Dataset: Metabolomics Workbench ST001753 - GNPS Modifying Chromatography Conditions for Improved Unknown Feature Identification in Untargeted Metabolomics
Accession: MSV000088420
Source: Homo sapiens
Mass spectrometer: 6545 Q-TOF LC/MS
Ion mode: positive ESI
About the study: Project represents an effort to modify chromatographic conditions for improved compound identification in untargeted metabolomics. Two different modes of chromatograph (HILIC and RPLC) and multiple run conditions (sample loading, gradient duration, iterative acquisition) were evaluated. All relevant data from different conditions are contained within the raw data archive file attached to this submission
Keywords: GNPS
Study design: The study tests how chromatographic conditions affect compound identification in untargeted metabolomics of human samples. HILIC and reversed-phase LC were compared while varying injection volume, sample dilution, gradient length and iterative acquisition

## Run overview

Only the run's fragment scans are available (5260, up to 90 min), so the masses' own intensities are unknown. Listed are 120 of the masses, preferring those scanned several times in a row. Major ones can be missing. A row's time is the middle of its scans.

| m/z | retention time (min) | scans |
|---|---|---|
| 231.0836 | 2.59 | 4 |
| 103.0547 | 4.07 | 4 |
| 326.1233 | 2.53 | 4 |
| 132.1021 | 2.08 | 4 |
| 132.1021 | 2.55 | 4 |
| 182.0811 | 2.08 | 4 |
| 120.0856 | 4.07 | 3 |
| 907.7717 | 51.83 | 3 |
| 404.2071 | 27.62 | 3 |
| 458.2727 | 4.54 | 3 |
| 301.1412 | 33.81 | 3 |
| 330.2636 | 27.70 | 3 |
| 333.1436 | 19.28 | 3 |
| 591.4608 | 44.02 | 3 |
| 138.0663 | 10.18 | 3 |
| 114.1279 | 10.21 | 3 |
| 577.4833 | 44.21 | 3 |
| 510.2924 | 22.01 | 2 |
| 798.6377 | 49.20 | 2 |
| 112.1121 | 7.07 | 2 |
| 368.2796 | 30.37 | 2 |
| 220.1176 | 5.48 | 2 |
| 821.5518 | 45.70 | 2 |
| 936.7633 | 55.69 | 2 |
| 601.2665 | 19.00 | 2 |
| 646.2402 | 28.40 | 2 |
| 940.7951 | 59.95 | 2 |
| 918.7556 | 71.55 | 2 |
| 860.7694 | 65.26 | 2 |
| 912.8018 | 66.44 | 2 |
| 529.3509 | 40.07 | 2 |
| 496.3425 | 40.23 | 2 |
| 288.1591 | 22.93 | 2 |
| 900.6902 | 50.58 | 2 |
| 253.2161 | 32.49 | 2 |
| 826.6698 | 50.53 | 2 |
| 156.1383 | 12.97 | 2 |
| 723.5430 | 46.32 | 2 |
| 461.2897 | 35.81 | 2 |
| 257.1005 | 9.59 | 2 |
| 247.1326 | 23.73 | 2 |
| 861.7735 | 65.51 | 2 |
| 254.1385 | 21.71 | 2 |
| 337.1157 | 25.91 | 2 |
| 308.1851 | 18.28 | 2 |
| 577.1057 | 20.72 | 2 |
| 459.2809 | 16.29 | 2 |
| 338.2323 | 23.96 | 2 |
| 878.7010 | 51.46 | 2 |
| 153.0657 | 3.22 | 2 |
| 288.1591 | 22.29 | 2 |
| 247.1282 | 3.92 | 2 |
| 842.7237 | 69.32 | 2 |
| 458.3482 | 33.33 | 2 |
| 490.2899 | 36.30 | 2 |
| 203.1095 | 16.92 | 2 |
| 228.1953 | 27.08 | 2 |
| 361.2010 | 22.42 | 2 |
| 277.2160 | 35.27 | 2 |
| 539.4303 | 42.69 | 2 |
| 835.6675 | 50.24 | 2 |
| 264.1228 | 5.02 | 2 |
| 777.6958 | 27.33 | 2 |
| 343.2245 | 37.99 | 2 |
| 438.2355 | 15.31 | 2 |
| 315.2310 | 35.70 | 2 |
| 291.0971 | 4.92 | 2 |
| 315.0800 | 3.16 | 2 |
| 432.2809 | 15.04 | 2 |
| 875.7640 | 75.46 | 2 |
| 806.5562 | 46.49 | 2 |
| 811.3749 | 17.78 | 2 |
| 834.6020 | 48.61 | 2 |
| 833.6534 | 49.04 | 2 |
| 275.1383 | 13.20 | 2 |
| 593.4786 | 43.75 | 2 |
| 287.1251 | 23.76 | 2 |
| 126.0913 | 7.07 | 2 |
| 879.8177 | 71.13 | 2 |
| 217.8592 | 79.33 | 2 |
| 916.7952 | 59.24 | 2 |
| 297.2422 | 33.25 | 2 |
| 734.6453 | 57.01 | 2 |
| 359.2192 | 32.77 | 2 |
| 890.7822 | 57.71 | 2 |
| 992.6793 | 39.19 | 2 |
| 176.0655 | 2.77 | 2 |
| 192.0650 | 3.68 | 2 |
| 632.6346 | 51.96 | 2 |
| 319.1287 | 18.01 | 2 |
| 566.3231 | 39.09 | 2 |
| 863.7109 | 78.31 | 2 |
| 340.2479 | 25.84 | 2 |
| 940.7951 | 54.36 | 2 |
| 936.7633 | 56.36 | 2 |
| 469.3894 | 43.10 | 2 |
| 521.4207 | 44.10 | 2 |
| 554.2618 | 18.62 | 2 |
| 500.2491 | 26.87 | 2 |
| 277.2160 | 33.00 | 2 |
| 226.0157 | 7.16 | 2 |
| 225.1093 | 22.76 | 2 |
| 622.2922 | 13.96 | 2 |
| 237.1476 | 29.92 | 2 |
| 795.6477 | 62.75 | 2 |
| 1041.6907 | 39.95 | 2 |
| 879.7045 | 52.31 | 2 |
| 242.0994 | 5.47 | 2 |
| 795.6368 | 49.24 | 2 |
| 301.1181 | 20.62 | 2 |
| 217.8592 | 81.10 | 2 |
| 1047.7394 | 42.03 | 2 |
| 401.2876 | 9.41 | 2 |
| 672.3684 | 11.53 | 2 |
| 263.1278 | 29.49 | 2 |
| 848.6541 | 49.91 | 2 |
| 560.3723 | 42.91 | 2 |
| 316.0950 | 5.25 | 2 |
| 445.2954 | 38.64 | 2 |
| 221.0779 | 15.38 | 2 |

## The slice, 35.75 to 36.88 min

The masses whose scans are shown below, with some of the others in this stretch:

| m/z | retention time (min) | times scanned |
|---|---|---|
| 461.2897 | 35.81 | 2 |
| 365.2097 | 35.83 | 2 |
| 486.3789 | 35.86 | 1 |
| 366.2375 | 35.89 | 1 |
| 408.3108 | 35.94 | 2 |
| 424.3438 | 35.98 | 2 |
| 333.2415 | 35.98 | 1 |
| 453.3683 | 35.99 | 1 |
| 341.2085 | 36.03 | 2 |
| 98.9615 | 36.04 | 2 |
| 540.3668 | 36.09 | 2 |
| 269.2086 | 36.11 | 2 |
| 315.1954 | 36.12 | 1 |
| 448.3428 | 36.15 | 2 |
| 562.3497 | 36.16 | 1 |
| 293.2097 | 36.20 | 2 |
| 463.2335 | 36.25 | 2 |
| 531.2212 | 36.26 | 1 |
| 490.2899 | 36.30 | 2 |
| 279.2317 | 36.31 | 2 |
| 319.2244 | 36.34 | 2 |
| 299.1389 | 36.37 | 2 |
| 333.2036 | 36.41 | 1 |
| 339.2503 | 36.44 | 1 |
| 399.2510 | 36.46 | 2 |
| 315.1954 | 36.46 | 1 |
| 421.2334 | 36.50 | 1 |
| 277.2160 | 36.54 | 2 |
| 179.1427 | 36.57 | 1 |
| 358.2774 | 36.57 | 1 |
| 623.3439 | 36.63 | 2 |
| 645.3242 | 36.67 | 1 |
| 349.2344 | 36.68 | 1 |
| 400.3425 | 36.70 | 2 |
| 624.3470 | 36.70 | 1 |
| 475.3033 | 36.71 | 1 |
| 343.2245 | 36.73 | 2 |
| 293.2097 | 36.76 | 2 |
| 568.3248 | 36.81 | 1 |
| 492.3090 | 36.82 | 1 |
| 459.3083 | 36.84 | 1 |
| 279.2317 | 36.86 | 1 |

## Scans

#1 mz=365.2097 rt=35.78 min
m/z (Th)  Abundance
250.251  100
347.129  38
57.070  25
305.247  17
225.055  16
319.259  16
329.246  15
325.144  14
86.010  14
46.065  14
Low-mass fragments fit 57.070 C4H9+, 46.065 C2H8N+.

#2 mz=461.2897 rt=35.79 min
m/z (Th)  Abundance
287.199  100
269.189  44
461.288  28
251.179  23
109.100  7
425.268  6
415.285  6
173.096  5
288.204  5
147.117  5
Ion C27H41O6+, likely [M+H]+ of C27H40O6; structure open.
Peak formulas, by exact mass:
109.100 C8H13+
147.117 C11H15+
173.096 C12H13O+
251.179 C19H23+
269.189 C19H25O+
287.199 C19H27O2+
415.285 C26H39O4+ loss of CH2O2
425.268 C27H37O4+ loss of 2 H2O
461.288 precursor

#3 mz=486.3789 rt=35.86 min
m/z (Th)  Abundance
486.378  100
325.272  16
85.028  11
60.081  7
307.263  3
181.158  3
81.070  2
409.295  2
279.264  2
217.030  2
Lipid: CAR 20:1;O2 (C27H51NO6, [M+H]+).
Peak formulas, by exact mass:
60.081 C3H10N+
81.070 C6H9+
85.028 C4H5O2+
181.158 C12H21O+
307.263 C20H35O2+
325.272 C20H37O3+
409.295 C24H41O5+
486.378 precursor

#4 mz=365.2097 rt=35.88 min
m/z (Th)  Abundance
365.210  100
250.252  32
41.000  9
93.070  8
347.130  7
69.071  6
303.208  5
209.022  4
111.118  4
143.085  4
Low-mass fragments fit 143.085 C11H11+, 93.070 C7H9+.

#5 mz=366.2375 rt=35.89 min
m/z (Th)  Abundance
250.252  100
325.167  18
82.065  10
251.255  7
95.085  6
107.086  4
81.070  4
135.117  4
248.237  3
Low-mass fragments fit 95.085 C7H11+, 82.065 C5H8N+.

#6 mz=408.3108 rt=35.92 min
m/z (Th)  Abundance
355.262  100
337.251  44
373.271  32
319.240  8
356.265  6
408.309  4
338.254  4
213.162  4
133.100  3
Ion C24H42NO4+, likely [M+NH4]+ of C24H38O4; structure open.
Ranked candidates for C24H38O4 [M+NH4]+:
12alpha-hydroxy-3-oxo-5beta-cholan-24-oate, CC(CCC(=O)O)C1CCC2C3CCC4CC(=O)CCC4(C)C3CC(O)C12C (28%)
7alpha-hydroxy-3-oxo-5beta-cholan-24-oate, CC(CCC(=O)O)C1CCC2C3C(O)CC4CC(=O)CCC4(C)C3CCC12C (21%)
CC(CCC(=O)O)C1CCC2C3CC(=O)C4CC(O)CCC4(C)C3CCC12C (3%)
not listed (48%)
Peak formulas, by exact mass:
319.240 C24H31+
337.251 C24H33O+
355.262 C24H35O2+ loss of 2 H2O + NH3
373.271 C24H37O3+ loss of H2O + NH3
408.309 precursor

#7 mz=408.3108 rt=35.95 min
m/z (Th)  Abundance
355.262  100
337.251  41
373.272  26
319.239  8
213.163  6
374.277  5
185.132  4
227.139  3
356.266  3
Ion C24H42NO4+, likely [M+NH4]+ of C24H38O4; structure open. Likely class: Steroids and steroid derivatives.
Ranked candidates for C24H38O4 [M+NH4]+:
12alpha-hydroxy-3-oxo-5beta-cholan-24-oate, CC(CCC(=O)O)C1CCC2C3CCC4CC(=O)CCC4(C)C3CC(O)C12C (28%)
7alpha-hydroxy-3-oxo-5beta-cholan-24-oate, CC(CCC(=O)O)C1CCC2C3C(O)CC4CC(=O)CCC4(C)C3CCC12C (21%)
CC(CCC(=O)O)C1CCC2C3CC(=O)C4CC(O)CCC4(C)C3CCC12C (3%)
not listed (48%)
Peak formulas, by exact mass:
213.163 C16H21+
337.251 C24H33O+
355.262 C24H35O2+ loss of 2 H2O + NH3
373.272 C24H37O3+ loss of H2O + NH3

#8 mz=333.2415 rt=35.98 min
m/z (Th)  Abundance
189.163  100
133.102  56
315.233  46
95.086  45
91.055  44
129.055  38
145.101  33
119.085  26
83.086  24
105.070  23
Ion formula C21H33O3+; adduct and structure open.
Peak formulas, by exact mass:
83.086 C6H11+
91.055 C7H7+
95.086 C7H11+
105.070 C8H9+
119.085 C9H11+
129.055 C6H9O3+
133.102 C10H13+
145.101 C11H13+
189.163 C14H21+

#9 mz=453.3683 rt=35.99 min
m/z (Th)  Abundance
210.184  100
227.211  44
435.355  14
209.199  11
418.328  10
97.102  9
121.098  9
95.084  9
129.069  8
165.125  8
Tentative composition C26H49N2O4+.
Peak formulas, by exact mass:
129.069 C10H9+
210.184 C13H24NO+
227.211 C13H27N2O+
435.355 C26H47N2O3+ loss of H2O

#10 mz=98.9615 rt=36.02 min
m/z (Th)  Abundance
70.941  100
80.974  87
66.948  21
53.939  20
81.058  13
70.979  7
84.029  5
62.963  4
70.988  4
Likely inorganic or metal-containing ion.

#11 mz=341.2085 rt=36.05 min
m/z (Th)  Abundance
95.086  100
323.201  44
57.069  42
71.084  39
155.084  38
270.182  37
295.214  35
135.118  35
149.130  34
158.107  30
Low-mass fragments fit 95.086 C7H11+, 57.069 C4H9+.

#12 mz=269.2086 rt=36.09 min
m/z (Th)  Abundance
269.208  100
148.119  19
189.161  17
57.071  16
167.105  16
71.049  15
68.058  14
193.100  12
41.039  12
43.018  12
Tentative composition C14H30NaO3+. Another ion of the same compound would help confirm this.

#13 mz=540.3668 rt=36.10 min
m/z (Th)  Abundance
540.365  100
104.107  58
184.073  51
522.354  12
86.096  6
Ion C26H55NO8P+, likely [M+H]+ of C26H54NO8P; structure open. Likely class: Glycerophospholipids.
Peak formulas, by exact mass:
86.096 C5H12N+
104.107 C5H14NO+
184.073 C5H15NO4P+
522.354 C26H53NO7P+ loss of H2O
540.365 precursor

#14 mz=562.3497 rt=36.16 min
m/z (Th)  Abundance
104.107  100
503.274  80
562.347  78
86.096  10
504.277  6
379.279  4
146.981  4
Appears at about the same time as scan 13, and the two masses fit one molecule, C26H54NO8P, as [M+H]+ there and [M+Na]+ here. A weak lead: LPC 18:0;O, C26H54NO8P, [M+Na]+.
Peak formulas, by exact mass:
86.096 C5H12N+
104.107 C5H14NO+
503.274 C23H45NaO8P+ loss of C3H9N
562.347 precursor

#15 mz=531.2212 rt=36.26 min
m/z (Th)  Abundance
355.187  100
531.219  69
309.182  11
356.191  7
Ion C26H36NaO10+, likely [M+Na]+ of C26H36O10; structure open.
Peak formulas, by exact mass:
309.182 C19H26NaO2+
355.187 C20H28NaO4+
531.219 precursor

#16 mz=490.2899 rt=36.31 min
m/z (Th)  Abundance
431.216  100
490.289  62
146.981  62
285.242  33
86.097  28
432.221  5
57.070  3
A weak lead: LPC 14:0, C22H46NO7P, [M+Na]+.
Peak formulas, by exact mass:
86.097 C5H12N+
146.981 C2H5NaO4P+
285.242 C17H33O3+
431.216 C19H37NaO7P+ loss of C3H9N
490.289 precursor

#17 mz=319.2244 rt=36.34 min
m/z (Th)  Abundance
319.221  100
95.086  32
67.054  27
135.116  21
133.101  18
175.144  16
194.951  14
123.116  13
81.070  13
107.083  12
Low-mass fragments fit 135.116 C10H15+, 123.116 C9H15+, 95.086 C7H11+, 81.070 C6H9+, 67.054 C5H7+.

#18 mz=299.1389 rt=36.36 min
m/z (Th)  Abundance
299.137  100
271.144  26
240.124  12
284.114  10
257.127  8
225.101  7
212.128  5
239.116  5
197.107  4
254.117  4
Tentative composition C17H19N2O3+. This spectrum alone may not be enough to confirm it.
Peak formulas, by exact mass:
197.107 C13H13N2+
225.101 C14H13N2O+ loss of C3H6O2
240.124 C15H16N2O+•
254.117 C16H16NO2+ loss of CH3NO
257.127 C15H17N2O2+ loss of C2H2O
271.144 C16H19N2O2+ loss of CO
284.114 C16H16N2O3+•
299.137 precursor

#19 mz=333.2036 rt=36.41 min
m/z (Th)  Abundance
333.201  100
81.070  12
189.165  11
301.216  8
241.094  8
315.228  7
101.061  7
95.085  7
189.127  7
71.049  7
Low-mass fragments fit 95.085 C7H11+, 81.070 C6H9+.

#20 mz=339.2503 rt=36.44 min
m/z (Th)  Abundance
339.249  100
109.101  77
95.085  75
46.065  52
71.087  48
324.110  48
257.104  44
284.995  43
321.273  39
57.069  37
[M+Na]+ of C18H36O4; a weak lead is 9,10-Dihydroxystearic acid, CCCCCCCCC(O)C(O)CCCCCCCC(=O)O or something close to it.

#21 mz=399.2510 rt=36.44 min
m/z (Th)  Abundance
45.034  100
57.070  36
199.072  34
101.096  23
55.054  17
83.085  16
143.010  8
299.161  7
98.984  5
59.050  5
Likely Tri(butoxyethyl)phosphate, CCCCOCCOP(=O)(OCCOCCCC)OCCOCCCC (C18H39O7P, [M+H]+). Likely class: Organic phosphoric acids and derivatives.
Ranked candidates for C18H39O7P [M+H]+:
Tri(butoxyethyl)phosphate, CCCCOCCOP(=O)(OCCOCCCC)OCCOCCCC (86%)
tris[2-(2-methylpropoxy)ethyl] phosphate, CC(C)COCCOP(=O)(OCCOCC(C)C)OCCOCC(C)C (5%)
not listed (9%)
Peak formulas, by exact mass:
45.034 C2H5O+
55.054 C4H7+
57.070 C4H9+
59.050 C3H7O+
83.085 C6H11+
98.984 H4O4P+
101.096 C6H13O+
143.010 C2H8O5P+
199.072 C6H16O5P+
299.161 C12H28O6P+

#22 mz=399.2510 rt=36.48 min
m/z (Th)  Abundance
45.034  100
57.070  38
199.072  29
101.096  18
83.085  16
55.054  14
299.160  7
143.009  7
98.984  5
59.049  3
Likely Tri(butoxyethyl)phosphate, CCCCOCCOP(=O)(OCCOCCCC)OCCOCCCC (C18H39O7P, [M+H]+).
Ranked candidates for C18H39O7P [M+H]+:
Tri(butoxyethyl)phosphate, CCCCOCCOP(=O)(OCCOCCCC)OCCOCCCC (86%)
tris[2-(2-methylpropoxy)ethyl] phosphate, CC(C)COCCOP(=O)(OCCOCC(C)C)OCCOCC(C)C (5%)
not listed (9%)
Peak formulas, by exact mass:
45.034 C2H5O+
55.054 C4H7+
57.070 C4H9+
83.085 C6H11+
98.984 H4O4P+
101.096 C6H13O+
143.009 C2H8O5P+
199.072 C6H16O5P+
299.160 C12H28O6P+

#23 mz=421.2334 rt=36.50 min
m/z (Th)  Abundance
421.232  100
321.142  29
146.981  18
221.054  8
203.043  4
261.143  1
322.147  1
Appears at about the same time as scan 21, and the two masses fit one molecule, C18H39O7P, as [M+H]+ there and [M+Na]+ here. The ion is then C18H39NaO7P+.
Ranked candidates for C18H39O7P [M+Na]+:
Tri(butoxyethyl)phosphate, CCCCOCCOP(=O)(OCCOCCCC)OCCOCCCC (17%)
not listed (83%)
Peak formulas, by exact mass:
146.981 C2H5NaO4P+
203.043 C6H13NaO4P+
221.054 C6H15NaO5P+
321.142 C12H27NaO6P+
421.232 precursor

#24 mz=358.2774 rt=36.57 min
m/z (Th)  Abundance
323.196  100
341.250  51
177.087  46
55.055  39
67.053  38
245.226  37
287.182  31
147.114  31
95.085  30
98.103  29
Neutral losses: NH3 to 341.250. Low-mass fragments fit 95.085 C7H11+, 67.053 C5H7+, 55.055 C4H7+.

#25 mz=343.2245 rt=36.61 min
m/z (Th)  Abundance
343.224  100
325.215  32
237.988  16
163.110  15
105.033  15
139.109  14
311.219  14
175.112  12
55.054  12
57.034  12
Tentative composition C20H32NaO3+.

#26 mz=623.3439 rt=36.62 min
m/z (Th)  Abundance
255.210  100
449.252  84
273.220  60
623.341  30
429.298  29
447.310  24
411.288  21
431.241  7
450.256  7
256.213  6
Ion C33H51O11+, likely [M+H]+ of C33H50O11; structure open.
Ranked candidates for C33H50O11 [M+H]+:
CC1C2C(CC3C4CCC5CC(OC6OC(C(=O)O)C(O)C(O)C6O)CCC5(C)C4CCC32C)OC12CCC(C(=O)O)CO2 (in silico) (12%)
not listed (88%)
Peak formulas, by exact mass:
255.210 C19H27+
273.220 C19H29O+
411.288 C27H39O3+
429.298 C27H41O4+
431.241 C25H35O6+
447.310 C27H43O5+
449.252 C25H37O7+
623.341 precursor

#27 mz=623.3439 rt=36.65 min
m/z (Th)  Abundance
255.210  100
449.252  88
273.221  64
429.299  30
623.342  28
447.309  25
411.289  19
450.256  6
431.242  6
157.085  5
Ion C33H51O11+, likely [M+H]+ of C33H50O11; structure open.
Ranked candidates for C33H50O11 [M+H]+:
CC1C2C(CC3C4CCC5CC(OC6OC(C(=O)O)C(O)C(O)C6O)CCC5(C)C4CCC32C)OC12CCC(C(=O)O)CO2 (in silico) (12%)
not listed (88%)
Peak formulas, by exact mass:
157.085 C8H13O3+
255.210 C19H27+
273.221 C19H29O+
411.289 C27H39O3+
429.299 C27H41O4+
431.242 C25H35O6+
447.309 C27H43O5+
449.252 C25H37O7+
623.342 precursor

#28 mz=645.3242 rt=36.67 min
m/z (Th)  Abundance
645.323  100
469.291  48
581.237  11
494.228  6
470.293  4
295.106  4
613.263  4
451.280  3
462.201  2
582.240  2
Appears at about the same time as scan 26, and together they fit one molecule, C33H50O11, as [M+H]+ there and [M+Na]+ here. The ion is then C33H50NaO11+.
Peak formulas, by exact mass:
451.280 C27H40NaO4+
469.291 C27H42NaO5+
645.323 precursor

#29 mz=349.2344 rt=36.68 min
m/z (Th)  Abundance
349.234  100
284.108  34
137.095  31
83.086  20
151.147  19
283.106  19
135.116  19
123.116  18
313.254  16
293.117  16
Low-mass fragments fit 151.147 C11H19+, 135.116 C10H15+, 123.116 C9H15+, 83.086 C6H11+.

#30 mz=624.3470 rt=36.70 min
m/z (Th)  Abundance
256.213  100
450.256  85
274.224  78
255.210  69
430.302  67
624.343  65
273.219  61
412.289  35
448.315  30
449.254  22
Tentative composition C33H51O11+. What was isolated is the M+1 isotope of that ion.

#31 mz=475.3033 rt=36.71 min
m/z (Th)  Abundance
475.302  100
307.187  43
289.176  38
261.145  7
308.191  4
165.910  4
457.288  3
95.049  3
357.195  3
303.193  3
Tentative composition C26H44NaO6+.
Peak formulas, by exact mass:
95.049 C6H7O+
261.145 C14H22NaO3+
289.176 C16H26NaO3+
303.193 C17H28NaO3+
307.187 C16H28NaO4+
475.302 precursor

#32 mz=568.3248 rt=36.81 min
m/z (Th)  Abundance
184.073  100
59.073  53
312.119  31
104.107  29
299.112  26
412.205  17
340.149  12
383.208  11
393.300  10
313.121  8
Low-mass fragments fit 104.107 C5H14NO+. Commonly read as 104.107 (choline), though other structures fit.

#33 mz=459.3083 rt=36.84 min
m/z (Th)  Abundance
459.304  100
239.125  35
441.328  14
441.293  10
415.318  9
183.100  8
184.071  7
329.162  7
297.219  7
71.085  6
Neutral losses: CO2 to 415.318. Low-mass fragments fit 71.085 C5H11+.

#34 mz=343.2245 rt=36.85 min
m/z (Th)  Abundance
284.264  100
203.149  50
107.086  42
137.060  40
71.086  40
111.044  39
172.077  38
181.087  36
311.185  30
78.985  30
Low-mass fragments fit 137.060 C8H9O2+, 111.044 C6H7O2+, 71.086 C5H11+.

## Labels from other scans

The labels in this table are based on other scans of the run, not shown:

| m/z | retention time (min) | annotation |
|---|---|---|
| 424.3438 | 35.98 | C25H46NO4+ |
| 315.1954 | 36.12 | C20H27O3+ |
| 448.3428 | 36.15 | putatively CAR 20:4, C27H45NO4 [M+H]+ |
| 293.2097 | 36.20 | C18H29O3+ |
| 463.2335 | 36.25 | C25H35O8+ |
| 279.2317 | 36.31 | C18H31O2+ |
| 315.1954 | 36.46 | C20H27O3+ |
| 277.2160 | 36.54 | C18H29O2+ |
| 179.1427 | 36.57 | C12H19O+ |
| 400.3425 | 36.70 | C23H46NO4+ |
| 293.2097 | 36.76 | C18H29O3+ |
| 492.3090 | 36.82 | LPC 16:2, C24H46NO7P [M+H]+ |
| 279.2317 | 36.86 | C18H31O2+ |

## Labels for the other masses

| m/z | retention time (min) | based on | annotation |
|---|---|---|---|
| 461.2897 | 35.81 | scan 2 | probably C27H40O6 [M+H]+ |
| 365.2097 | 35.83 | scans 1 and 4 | unlabelled |
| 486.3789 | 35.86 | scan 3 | CAR 20:1;O2, C27H51NO6 [M+H]+ |
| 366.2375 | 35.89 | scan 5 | unlabelled |
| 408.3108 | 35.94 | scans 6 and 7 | probably C24H38O4 [M+NH4]+ |
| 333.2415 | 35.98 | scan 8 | C21H33O3+ |
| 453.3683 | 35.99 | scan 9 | tentatively C26H49N2O4+ |
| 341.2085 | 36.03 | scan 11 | unlabelled |
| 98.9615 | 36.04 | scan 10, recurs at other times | probably an inorganic or metal-containing ion (perhaps background, or a peak's tail) |
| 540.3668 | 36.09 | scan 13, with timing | probably [M+H]+ of the molecule that gives 562.3497 (tentatively LPC 18:0;O) |
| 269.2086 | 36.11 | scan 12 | tentatively C14H30NaO3+ |
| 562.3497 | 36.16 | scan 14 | tentatively LPC 18:0;O, C26H54NO8P [M+Na]+ |
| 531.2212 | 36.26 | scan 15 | probably C26H36O10 [M+Na]+ |
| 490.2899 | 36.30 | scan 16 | tentatively LPC 14:0, C22H46NO7P [M+Na]+ |
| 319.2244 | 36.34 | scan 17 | unlabelled |
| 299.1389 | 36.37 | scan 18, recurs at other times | tentatively C17H19N2O3+ (perhaps background, or a peak's tail) |
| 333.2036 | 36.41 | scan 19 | unlabelled |
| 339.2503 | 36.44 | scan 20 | tentatively 9,10-Dihydroxystearic acid or an isomer, C18H36O4 [M+Na]+ |
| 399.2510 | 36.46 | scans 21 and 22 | likely Tri(butoxyethyl)phosphate, C18H39O7P [M+H]+, usually a lab contaminant |
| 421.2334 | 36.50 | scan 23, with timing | probably [M+Na]+ of the molecule that gives 399.2510 (likely Tri(butoxyethyl)phosphate), usually a lab contaminant |
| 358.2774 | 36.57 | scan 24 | unlabelled |
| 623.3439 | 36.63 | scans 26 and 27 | probably C33H50O11 [M+H]+ |
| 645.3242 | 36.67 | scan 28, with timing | probably [M+Na]+ of the molecule that gives 623.3439 (C33H50O11) |
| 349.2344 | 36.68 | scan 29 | unlabelled |
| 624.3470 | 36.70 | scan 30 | perhaps an isotope peak of C33H51O11+ |
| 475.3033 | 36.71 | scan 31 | tentatively C26H44NaO6+ |
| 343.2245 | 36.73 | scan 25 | tentatively C20H32NaO3+ |
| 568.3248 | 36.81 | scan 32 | unlabelled |
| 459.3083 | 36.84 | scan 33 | unlabelled |

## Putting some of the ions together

- At 36.16 min, 2 masses probably come from one molecule, tentatively LPC 18:0;O (C26H54NO8P): 562.3497 [M+Na]+ and 540.3668 [M+H]+.
- At 36.46 min, 2 masses probably come from one molecule, likely Tri(butoxyethyl)phosphate (C18H39O7P), usually a lab contaminant: 399.2510 [M+H]+ and 421.2334 [M+Na]+.
- At 36.63 min, 2 masses probably come from one molecule, C33H50O11: 623.3439 [M+H]+ and 645.3242 [M+Na]+.